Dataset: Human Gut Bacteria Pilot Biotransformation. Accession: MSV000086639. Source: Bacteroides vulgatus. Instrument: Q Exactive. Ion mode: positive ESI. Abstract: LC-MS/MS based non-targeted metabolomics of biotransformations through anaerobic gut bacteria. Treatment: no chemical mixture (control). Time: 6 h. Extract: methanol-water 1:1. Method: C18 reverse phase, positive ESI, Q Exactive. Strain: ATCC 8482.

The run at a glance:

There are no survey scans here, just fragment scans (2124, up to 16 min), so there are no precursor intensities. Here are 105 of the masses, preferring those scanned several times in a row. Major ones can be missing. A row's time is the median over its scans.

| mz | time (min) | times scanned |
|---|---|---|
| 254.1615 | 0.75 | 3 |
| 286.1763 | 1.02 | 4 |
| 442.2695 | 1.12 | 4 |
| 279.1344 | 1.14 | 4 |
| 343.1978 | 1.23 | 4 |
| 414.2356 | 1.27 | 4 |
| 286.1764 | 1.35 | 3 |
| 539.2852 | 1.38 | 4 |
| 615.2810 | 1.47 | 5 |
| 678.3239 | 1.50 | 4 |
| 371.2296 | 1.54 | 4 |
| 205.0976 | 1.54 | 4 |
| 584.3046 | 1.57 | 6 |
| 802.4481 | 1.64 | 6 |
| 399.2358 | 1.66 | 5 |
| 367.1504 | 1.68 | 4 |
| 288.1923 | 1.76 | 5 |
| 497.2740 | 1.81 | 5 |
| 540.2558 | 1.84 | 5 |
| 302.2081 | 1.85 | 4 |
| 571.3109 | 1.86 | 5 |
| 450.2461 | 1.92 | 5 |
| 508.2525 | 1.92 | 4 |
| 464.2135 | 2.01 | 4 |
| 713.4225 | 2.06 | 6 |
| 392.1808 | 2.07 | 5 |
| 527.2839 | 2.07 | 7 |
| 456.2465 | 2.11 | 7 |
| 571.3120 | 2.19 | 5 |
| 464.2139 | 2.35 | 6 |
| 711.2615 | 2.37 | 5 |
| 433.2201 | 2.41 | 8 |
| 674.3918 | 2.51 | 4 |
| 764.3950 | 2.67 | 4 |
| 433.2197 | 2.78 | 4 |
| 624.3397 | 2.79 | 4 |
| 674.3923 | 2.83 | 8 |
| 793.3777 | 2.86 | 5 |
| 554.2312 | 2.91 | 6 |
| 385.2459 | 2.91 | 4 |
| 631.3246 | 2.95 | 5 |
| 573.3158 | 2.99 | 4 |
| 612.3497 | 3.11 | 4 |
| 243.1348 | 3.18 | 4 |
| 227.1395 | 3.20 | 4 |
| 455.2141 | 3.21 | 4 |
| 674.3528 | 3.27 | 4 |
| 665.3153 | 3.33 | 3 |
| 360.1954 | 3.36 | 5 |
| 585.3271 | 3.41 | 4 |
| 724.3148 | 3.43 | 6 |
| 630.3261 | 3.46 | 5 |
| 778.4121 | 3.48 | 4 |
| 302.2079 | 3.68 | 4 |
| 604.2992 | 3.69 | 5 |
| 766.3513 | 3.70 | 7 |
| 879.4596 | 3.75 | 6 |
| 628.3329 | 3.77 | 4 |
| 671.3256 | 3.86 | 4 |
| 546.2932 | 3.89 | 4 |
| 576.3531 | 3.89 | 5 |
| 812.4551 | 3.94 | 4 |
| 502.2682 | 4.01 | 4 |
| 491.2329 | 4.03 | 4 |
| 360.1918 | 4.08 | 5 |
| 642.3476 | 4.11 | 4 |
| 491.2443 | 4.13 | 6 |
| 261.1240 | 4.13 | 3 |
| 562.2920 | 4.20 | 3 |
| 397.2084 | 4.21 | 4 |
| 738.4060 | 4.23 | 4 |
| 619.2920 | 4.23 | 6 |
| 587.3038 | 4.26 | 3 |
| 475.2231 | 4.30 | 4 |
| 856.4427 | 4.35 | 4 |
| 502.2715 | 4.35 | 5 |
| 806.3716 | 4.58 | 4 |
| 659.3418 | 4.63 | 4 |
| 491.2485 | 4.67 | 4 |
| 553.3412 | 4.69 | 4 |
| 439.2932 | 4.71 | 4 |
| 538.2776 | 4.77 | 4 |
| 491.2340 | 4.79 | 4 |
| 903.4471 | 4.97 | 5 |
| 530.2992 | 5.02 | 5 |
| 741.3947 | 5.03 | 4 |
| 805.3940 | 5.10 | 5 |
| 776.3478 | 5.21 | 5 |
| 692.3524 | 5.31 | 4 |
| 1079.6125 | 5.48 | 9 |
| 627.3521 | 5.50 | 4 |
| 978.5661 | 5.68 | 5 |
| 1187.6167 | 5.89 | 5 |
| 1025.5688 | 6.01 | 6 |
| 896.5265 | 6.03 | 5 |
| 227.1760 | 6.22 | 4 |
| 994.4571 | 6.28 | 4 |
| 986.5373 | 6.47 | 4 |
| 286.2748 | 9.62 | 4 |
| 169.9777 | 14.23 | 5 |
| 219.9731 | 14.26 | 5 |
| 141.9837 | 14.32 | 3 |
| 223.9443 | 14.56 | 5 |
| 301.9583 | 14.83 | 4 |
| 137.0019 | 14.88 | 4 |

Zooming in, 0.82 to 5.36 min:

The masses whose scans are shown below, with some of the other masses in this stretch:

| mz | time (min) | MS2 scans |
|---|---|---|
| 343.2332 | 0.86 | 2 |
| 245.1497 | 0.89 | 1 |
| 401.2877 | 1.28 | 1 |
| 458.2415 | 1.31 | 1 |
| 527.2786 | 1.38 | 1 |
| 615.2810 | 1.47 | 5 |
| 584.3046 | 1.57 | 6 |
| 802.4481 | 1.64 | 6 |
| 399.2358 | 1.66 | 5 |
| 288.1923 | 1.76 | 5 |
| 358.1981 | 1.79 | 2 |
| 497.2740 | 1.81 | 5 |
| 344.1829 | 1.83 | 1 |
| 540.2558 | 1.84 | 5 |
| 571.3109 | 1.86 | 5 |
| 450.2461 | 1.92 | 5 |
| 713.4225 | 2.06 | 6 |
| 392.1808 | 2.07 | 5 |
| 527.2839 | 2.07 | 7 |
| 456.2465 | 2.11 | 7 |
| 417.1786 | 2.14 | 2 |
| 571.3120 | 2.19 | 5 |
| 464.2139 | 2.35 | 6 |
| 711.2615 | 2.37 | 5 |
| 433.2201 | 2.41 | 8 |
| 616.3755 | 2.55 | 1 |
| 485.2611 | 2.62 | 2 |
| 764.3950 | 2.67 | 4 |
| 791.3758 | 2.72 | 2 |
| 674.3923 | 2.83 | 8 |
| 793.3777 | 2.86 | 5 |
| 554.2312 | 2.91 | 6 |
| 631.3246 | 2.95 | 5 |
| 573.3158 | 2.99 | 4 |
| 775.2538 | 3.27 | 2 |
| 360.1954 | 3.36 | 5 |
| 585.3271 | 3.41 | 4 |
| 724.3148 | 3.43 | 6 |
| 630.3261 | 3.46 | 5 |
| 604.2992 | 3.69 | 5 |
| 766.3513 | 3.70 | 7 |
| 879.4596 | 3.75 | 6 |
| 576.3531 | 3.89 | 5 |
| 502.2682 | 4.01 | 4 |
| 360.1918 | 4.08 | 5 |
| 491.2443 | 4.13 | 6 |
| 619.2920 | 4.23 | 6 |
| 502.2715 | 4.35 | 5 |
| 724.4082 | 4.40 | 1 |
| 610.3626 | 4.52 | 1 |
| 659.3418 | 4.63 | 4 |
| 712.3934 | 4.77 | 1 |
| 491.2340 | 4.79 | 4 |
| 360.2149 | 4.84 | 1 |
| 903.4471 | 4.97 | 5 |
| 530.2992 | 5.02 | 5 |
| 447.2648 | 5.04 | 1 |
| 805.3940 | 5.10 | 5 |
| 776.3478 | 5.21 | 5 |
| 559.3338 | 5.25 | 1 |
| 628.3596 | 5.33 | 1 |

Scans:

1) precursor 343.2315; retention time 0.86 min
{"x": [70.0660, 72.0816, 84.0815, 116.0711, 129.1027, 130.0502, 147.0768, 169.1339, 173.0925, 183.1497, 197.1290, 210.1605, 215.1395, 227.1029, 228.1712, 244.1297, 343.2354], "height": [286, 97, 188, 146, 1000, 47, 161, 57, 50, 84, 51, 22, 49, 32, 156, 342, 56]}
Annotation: Fragments with one fitting formula: 147.0768 C5H11N2O3+, 129.1027 C6H13N2O+, 116.0711 C5H10NO2+, 84.0815 C5H10N+, 70.0660 C4H8N+. Possible markers: 84.0815 (lysine or pipecolate immonium), 70.0660 (proline immonium).

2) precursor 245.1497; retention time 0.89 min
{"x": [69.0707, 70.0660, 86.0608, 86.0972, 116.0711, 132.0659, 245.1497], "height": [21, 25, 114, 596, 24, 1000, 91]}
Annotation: Fragment formulas: 132.0659 C5H10NO3+, 86.0972 C5H12N+. [M+H]+ of C11H20N2O4; probably CC(C)CC(N)C(=O)N1CC(O)CC1C(=O)O or a near isomer. (p = 0.70) Class: Carboxylic acids and derivatives.

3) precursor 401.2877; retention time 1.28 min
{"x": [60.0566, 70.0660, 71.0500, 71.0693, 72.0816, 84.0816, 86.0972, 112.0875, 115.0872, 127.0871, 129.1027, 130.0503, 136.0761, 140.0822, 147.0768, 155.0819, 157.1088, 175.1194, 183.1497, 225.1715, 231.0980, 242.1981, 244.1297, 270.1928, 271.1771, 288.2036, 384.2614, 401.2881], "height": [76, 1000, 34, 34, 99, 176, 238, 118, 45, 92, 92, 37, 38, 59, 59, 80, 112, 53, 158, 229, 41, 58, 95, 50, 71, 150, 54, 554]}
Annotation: Peaks explained: 225.1715 C11H21N4O+, 86.0972 C5H12N+, 70.0660 C4H8N+. C18H37N6O4+; most likely C18H36N6O4 as [M+H]+. No structure assigned. (p = 0.96). Class: Polypeptides.
Chance of each structure for C18H36N6O4 [M+H]+: Arg-Ile-Ile, CCC(C)C(NC(=O)C(NC(=O)C(N)CCCN=C(N)N)C(C)CC)C(=O)O (0.08); Arg-Ile-Leu, CCC(C)C(NC(=O)C(N)CCCN=C(N)N)C(=O)NC(CC(C)C)C(=O)O (0.04); Arg-Leu-Ile, CCC(C)C(NC(=O)C(CC(C)C)NC(=O)C(N)CCCN=C(N)N)C(=O)O (0.04); not listed (0.84)

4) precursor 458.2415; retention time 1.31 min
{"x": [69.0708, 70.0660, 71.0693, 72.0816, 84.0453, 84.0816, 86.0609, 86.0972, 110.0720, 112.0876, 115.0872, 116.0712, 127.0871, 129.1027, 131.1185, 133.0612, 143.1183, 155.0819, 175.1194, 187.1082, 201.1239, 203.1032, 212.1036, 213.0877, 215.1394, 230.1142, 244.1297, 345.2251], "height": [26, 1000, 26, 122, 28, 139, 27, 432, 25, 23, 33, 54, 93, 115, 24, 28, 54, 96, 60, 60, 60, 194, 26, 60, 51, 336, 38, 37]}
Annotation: Fragments with one fitting formula: 129.1027 C6H13N2O+, 86.0972 C5H12N+, 84.0816 C5H10N+, 72.0816 C4H10N+, 70.0660 C4H8N+. Possible markers: 86.0972 (leucine or isoleucine immonium), 70.0660 (proline immonium). Tentative formulas, best first: C23H32N5O5+, score 0.14.

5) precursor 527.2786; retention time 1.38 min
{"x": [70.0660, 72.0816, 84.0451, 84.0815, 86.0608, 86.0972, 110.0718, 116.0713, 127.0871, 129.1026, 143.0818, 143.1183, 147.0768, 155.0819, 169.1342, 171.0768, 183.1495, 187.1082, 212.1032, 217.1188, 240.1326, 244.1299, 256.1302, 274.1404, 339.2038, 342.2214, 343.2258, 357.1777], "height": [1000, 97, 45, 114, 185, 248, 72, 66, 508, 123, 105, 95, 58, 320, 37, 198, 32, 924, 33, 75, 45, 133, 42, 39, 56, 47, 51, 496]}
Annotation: Fragments with one fitting formula: 171.0768 C7H11N2O3+, 155.0819 C7H11N2O2+, 127.0871 C6H11N2O+, 86.0972 C5H12N+, 70.0660 C4H8N+. Possible markers: 86.0972 (leucine or isoleucine immonium), 70.0660 (proline immonium).

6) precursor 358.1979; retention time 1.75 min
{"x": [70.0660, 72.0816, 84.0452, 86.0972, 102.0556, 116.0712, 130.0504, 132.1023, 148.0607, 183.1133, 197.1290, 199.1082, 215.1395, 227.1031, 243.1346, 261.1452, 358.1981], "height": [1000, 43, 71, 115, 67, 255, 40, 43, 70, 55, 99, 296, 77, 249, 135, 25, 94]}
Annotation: Fragment formulas: 199.1082 C9H15N2O3+, 116.0712 C5H10NO2+, 70.0660 C4H8N+. C16H28N3O6+; most likely C16H27N3O6 as [M+H]+. No structure assigned. (p = 1.00). Class: Carboxylic acids and derivatives.
Chance of each structure for C16H27N3O6 [M+H]+: Glu-Leu-Pro, CC(C)CC(NC(=O)C(N)CCC(=O)O)C(=O)N1CCCC1C(=O)O (0.09); Ile-Glu-Pro, CCC(C)C(N)C(=O)NC(CCC(=O)O)C(=O)N1CCCC1C(=O)O (0.05); Leu-Glu-Pro, CC(C)CC(N)C(=O)NC(CCC(=O)O)C(=O)N1CCCC1C(=O)O (0.04); Glu-Ile-Pro, CCC(C)C(NC(=O)C(N)CCC(=O)O)C(=O)N1CCCC1C(=O)O (0.03); not listed (0.79)

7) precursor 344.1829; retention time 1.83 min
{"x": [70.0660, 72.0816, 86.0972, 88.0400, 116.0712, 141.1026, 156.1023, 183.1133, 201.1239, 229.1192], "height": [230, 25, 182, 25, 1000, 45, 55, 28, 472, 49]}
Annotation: Peaks explained: 201.1239 C9H17N2O3+, 116.0712 C5H10NO2+. [M+H]+ of C15H25N3O6; a weak lead is Asp-Ile-Pro, CCC(C)C(NC(=O)C(N)CC(=O)O)C(=O)N1CCCC1C(=O)O or something close to it. (p = 0.58) Class: Carboxylic acids and derivatives.

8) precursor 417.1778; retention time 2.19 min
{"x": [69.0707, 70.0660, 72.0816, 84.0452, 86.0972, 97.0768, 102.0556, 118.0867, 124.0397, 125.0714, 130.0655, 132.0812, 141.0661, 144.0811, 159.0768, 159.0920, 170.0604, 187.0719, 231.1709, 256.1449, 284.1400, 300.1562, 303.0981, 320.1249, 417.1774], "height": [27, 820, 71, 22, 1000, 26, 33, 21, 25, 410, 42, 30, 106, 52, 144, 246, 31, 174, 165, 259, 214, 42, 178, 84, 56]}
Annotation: Assigned product ions: 86.0972 C5H12N+, 70.0660 C4H8N+. [M+H]+ of C20H24N4O6; probably O=C(O)CC(NC(=O)C(Cc1c[nH]c2ccccc12)NC(=O)C1CCCN1)C(=O)O or a near isomer. (p = 0.73)

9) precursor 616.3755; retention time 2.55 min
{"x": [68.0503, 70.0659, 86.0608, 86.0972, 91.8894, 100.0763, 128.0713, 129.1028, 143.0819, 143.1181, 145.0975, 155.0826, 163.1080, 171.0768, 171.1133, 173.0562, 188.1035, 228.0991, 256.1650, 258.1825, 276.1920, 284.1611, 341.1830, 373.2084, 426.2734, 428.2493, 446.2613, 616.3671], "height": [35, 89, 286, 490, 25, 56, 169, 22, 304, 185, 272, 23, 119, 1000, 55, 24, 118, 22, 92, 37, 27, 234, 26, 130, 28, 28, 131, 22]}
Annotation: Fragments with one fitting formula: 171.0768 C7H11N2O3+, 145.0975 C6H13N2O2+, 143.0819 C6H11N2O2+, 86.0972 C5H12N+, 86.0608 C4H8NO+. Possible markers: 86.0972 (leucine or isoleucine immonium).

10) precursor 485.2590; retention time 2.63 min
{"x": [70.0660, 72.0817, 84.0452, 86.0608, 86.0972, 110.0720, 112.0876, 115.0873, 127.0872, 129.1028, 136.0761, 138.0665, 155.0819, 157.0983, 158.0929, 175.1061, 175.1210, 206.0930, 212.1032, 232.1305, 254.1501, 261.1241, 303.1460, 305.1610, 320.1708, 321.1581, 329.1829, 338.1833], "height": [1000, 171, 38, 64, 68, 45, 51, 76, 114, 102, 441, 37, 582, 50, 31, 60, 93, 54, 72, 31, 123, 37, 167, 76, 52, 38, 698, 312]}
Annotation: Fragments with one fitting formula: 155.0819 C7H11N2O2+, 136.0761 C8H10NO+, 127.0872 C6H11N2O+, 72.0817 C4H10N+, 70.0660 C4H8N+. Possible markers: 136.0761 (tyrosine immonium), 70.0660 (proline immonium).

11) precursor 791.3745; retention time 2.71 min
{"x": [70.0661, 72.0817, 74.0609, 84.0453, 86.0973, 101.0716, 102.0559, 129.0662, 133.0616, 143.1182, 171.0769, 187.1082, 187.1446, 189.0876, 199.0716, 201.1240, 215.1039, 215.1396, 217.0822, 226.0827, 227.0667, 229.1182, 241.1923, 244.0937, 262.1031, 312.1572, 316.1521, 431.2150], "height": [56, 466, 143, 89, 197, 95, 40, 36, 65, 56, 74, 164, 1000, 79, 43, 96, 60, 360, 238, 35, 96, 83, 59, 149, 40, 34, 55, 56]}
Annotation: Fragments with one fitting formula: 101.0716 C4H9N2O+, 86.0973 C5H12N+, 84.0453 C4H6NO+, 74.0609 C3H8NO+, 72.0817 C4H10N+. Possible markers: 86.0973 (leucine or isoleucine immonium).

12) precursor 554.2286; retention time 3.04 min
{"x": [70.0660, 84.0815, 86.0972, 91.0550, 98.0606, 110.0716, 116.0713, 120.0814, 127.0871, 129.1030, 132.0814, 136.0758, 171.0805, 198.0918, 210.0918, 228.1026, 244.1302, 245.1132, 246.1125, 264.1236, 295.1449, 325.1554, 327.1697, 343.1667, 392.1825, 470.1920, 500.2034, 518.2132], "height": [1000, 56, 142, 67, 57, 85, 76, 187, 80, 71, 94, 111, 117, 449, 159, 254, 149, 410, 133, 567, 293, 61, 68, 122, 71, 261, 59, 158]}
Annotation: Fragments with one fitting formula: 132.0814 C9H10N+, 120.0814 C8H10N+, 110.0716 C5H8N3+, 86.0972 C5H12N+, 70.0660 C4H8N+. Possible markers: 120.0814 (phenylalanine immonium), 70.0660 (proline immonium).

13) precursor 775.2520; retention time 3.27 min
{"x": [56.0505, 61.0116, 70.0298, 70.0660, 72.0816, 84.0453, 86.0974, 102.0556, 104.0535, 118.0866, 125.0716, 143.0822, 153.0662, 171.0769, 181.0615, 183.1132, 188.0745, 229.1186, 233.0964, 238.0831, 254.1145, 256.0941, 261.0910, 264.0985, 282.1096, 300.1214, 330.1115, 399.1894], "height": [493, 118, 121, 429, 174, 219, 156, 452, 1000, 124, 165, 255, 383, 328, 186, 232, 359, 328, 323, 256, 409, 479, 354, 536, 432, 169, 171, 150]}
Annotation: Fragments with one fitting formula: 171.0769 C7H11N2O3+, 153.0662 C7H9N2O2+, 143.0822 C6H11N2O2+, 102.0556 C4H8NO2+, 70.0660 C4H8N+. Possible markers: 70.0660 (proline immonium).

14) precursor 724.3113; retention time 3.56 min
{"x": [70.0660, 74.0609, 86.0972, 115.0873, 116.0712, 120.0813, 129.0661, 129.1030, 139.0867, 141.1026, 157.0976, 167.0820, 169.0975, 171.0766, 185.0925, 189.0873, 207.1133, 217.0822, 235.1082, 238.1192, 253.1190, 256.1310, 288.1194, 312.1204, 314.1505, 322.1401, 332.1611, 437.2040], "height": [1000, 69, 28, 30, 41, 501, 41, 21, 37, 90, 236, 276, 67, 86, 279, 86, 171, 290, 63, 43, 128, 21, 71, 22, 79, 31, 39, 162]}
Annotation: Fragments with one fitting formula: 167.0820 C8H11N2O2+, 157.0976 C7H13N2O2+, 141.1026 C7H13N2O+, 120.0813 C8H10N+, 70.0660 C4H8N+. Possible markers: 120.0813 (phenylalanine immonium), 70.0660 (proline immonium).

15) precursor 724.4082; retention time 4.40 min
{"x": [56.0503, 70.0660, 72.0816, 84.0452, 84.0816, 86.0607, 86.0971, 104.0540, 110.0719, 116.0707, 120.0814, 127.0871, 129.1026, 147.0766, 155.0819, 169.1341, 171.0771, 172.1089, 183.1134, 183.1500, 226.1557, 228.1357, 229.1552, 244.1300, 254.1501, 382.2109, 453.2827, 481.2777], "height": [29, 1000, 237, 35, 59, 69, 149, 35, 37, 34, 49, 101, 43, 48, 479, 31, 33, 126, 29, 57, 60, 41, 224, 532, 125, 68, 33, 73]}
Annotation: Fragments with one fitting formula: 155.0819 C7H11N2O2+, 127.0871 C6H11N2O+, 86.0971 C5H12N+, 72.0816 C4H10N+, 70.0660 C4H8N+. Possible markers: 70.0660 (proline immonium).

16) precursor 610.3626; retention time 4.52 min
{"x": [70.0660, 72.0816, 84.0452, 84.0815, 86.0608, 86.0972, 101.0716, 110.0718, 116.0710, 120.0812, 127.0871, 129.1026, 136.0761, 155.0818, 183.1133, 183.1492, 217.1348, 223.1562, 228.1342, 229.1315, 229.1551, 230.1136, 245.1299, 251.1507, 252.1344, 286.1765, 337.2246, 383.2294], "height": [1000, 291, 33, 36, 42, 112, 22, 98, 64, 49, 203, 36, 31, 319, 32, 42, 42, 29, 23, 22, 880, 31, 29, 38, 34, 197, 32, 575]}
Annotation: Fragments with one fitting formula: 127.0871 C6H11N2O+, 110.0718 C5H8N3+, 86.0972 C5H12N+, 72.0816 C4H10N+, 70.0660 C4H8N+. Possible markers: 70.0660 (proline immonium).

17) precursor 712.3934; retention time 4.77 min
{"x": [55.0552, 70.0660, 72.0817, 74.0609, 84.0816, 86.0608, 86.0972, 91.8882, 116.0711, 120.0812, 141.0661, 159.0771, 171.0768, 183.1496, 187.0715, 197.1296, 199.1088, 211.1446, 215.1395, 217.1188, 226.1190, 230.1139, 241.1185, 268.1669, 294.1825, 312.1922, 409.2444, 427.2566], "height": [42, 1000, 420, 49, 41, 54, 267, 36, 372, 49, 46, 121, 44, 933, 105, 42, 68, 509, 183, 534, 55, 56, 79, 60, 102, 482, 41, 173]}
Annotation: Fragments with one fitting formula: 159.0771 C6H11N2O3+, 116.0711 C5H10NO2+, 86.0972 C5H12N+, 72.0817 C4H10N+, 70.0660 C4H8N+. Possible markers: 86.0972 (leucine or isoleucine immonium), 70.0660 (proline immonium).

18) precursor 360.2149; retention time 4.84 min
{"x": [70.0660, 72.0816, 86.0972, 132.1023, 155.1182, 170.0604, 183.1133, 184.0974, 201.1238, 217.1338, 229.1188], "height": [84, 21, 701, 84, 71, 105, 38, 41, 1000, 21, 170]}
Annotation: Fragment formulas: 229.1188 C10H17N2O4+, 201.1238 C9H17N2O3+, 170.0604 C11H8NO+, 132.1023 C6H14NO2+, 86.0972 C5H12N+, 70.0660 C4H8N+. [M+H]+ of C16H29N3O6; a weak lead is Asp-Ile-Ile, CCC(C)C(NC(=O)C(NC(=O)C(N)CC(=O)O)C(C)CC)C(=O)O or something close to it. (p = 0.51)

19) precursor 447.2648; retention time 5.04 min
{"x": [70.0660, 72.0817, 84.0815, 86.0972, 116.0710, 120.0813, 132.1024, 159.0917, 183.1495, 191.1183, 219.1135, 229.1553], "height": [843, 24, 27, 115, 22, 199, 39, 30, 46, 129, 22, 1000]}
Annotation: Tentative formulas, best first: C28H35N2O3+, score 0.60. The first would be C28H34N2O3 as [M+H]+. If C28H35N2O3+: assigned product ions: 229.1553 C11H21N2O3+, 191.1183 C11H15N2O+, 120.0813 C8H10N+, 70.0660 C4H8N+.

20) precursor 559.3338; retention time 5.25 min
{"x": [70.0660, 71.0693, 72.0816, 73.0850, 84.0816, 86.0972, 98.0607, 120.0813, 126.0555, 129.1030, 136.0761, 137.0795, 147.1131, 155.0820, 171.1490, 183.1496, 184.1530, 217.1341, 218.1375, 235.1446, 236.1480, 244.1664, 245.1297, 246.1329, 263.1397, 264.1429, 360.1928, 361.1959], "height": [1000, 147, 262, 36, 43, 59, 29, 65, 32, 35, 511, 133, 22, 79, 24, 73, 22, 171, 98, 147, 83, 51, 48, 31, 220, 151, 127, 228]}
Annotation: Ion formula probably C29H44N5O6+. The selected precursor is its M+1 isotope peak. (p = 0.67)

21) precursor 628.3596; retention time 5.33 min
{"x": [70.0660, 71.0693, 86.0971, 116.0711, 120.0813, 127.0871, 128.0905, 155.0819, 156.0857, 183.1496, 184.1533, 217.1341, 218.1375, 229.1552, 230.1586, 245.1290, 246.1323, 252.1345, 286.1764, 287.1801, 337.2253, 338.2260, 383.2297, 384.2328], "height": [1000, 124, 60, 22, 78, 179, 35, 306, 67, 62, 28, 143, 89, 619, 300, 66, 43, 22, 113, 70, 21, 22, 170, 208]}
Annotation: Fragments with one fitting formula: 155.0819 C7H11N2O2+, 127.0871 C6H11N2O+, 120.0813 C8H10N+, 86.0971 C5H12N+, 70.0660 C4H8N+. Possible markers: 70.0660 (proline immonium).

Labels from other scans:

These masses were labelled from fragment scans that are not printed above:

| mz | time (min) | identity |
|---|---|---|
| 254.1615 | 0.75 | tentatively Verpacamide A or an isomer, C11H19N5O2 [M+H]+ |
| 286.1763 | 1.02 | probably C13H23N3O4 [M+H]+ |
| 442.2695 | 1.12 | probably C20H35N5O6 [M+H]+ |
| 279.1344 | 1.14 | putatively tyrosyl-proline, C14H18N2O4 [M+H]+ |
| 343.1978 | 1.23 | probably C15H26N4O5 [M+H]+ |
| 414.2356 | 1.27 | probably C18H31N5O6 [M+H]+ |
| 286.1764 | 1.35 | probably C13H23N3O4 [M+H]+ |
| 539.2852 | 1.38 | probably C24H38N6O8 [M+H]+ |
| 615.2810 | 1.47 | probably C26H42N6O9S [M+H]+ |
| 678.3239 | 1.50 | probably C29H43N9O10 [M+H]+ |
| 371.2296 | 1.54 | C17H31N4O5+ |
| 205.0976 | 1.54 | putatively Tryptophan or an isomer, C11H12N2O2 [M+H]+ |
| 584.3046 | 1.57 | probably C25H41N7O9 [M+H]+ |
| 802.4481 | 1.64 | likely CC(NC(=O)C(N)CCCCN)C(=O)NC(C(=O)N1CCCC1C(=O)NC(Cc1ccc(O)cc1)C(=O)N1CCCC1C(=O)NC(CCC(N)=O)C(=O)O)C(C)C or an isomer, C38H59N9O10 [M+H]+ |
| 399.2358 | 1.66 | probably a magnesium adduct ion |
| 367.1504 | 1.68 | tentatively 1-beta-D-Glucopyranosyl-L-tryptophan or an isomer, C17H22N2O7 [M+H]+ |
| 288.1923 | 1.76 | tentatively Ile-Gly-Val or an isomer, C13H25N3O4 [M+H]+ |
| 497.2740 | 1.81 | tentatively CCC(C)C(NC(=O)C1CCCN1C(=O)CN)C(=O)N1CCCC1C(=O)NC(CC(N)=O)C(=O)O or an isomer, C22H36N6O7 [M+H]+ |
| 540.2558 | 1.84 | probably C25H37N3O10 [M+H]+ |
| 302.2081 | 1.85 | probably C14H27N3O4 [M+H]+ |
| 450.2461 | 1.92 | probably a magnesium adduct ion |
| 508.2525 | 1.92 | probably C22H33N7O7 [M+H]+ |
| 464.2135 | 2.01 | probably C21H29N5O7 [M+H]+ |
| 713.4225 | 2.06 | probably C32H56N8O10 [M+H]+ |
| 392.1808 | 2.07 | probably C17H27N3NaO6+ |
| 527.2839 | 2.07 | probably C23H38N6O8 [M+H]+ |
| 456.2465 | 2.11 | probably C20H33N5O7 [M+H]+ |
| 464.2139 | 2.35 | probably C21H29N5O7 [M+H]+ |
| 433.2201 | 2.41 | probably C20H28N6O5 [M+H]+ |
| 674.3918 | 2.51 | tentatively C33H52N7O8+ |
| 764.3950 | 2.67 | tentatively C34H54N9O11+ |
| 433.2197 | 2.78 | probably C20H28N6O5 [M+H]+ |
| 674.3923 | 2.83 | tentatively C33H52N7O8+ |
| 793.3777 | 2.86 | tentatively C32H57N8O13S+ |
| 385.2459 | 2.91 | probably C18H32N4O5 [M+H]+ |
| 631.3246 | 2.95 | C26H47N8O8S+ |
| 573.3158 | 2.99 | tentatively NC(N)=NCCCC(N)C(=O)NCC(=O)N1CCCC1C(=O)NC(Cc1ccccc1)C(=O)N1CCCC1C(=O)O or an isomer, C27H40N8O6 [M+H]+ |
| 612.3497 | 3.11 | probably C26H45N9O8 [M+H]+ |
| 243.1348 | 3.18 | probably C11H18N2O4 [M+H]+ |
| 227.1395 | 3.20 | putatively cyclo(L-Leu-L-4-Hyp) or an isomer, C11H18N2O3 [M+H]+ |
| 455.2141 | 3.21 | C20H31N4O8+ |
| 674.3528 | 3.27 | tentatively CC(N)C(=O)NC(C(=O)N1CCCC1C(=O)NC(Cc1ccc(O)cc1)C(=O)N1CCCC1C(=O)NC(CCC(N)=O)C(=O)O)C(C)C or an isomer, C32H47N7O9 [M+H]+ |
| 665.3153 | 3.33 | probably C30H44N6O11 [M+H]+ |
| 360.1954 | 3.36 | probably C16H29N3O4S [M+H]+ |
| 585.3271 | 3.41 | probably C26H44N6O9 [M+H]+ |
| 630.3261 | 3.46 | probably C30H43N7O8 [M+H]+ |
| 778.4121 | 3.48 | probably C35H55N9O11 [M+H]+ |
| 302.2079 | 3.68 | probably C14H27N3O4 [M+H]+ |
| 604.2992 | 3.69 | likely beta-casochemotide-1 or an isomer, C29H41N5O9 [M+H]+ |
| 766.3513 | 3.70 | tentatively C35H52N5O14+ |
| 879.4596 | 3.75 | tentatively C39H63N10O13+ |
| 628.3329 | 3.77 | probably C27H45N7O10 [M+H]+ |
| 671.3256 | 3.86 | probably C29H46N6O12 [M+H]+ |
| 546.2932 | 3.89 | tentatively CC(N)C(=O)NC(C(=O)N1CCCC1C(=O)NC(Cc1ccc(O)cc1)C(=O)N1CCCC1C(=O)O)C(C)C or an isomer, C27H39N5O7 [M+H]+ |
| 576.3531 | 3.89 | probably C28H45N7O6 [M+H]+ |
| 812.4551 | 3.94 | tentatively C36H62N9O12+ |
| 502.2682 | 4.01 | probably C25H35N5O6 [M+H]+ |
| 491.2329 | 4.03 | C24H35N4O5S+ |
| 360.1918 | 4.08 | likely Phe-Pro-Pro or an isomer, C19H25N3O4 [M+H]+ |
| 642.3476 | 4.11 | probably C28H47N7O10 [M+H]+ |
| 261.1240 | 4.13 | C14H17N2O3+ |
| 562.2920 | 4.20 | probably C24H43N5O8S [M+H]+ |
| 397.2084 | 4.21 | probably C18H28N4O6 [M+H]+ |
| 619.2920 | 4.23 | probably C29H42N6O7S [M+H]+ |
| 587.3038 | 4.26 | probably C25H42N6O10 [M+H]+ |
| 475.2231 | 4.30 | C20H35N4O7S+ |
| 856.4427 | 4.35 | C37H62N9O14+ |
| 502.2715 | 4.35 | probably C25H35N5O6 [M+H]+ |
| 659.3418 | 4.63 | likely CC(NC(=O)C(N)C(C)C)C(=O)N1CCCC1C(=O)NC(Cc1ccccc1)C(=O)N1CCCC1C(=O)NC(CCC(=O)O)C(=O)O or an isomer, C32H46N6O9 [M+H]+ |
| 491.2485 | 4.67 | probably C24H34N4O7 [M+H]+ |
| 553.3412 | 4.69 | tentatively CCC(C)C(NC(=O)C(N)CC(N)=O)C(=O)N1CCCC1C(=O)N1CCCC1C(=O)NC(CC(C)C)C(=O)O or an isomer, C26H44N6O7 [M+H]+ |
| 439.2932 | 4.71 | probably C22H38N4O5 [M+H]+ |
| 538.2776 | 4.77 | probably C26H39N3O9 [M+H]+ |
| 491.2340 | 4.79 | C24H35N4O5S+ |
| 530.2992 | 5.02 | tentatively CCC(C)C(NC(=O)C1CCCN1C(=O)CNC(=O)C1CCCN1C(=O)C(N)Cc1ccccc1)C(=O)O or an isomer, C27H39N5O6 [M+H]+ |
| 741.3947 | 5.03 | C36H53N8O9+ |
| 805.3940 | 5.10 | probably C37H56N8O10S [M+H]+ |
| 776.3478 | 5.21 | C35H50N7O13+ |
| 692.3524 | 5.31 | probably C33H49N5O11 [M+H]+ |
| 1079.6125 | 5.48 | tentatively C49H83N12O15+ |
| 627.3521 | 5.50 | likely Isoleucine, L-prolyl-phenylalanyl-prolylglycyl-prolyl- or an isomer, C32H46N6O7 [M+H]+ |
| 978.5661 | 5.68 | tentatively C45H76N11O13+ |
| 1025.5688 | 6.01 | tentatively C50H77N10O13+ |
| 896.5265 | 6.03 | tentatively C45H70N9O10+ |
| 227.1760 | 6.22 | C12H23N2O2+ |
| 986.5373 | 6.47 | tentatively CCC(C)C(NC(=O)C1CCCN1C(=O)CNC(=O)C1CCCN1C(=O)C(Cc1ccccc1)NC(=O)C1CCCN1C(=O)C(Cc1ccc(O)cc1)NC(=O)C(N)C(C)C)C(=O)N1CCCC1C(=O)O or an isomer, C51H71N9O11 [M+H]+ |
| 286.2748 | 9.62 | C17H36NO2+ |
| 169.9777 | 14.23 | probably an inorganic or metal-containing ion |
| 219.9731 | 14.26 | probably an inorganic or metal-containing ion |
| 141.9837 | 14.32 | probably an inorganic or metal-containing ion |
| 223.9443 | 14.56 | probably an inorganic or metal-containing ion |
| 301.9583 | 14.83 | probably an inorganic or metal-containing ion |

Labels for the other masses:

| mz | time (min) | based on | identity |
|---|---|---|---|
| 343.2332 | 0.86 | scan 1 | no label |
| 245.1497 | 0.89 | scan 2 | likely CC(C)CC(N)C(=O)N1CC(O)CC1C(=O)O or an isomer, C11H20N2O4 [M+H]+ |
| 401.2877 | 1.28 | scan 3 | probably C18H36N6O4 [M+H]+ |
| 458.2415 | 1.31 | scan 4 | no label |
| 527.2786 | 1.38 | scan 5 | no label |
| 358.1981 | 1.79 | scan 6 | probably C16H27N3O6 [M+H]+ |
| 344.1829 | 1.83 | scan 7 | tentatively Asp-Ile-Pro or an isomer, C15H25N3O6 [M+H]+ |
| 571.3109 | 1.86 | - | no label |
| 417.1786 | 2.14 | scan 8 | likely O=C(O)CC(NC(=O)C(Cc1c[nH]c2ccccc12)NC(=O)C1CCCN1)C(=O)O or an isomer, C20H24N4O6 [M+H]+ |
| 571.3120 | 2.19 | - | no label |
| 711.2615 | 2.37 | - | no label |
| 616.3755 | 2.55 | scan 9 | no label |
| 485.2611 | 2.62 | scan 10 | no label |
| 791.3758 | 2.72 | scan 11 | no label |
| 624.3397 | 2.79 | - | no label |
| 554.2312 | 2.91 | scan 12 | no label |
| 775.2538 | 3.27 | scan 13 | no label |
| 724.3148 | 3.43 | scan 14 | no label |
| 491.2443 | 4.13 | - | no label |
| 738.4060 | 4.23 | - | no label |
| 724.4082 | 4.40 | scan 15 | no label |
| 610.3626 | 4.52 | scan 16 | no label |
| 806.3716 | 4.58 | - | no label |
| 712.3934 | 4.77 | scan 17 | no label |
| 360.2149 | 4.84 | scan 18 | tentatively Asp-Ile-Ile or an isomer, C16H29N3O6 [M+H]+ |
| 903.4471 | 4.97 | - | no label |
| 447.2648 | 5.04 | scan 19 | no label |
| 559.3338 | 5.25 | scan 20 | perhaps an isotope peak of C29H44N5O6+ |
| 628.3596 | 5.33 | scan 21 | no label |
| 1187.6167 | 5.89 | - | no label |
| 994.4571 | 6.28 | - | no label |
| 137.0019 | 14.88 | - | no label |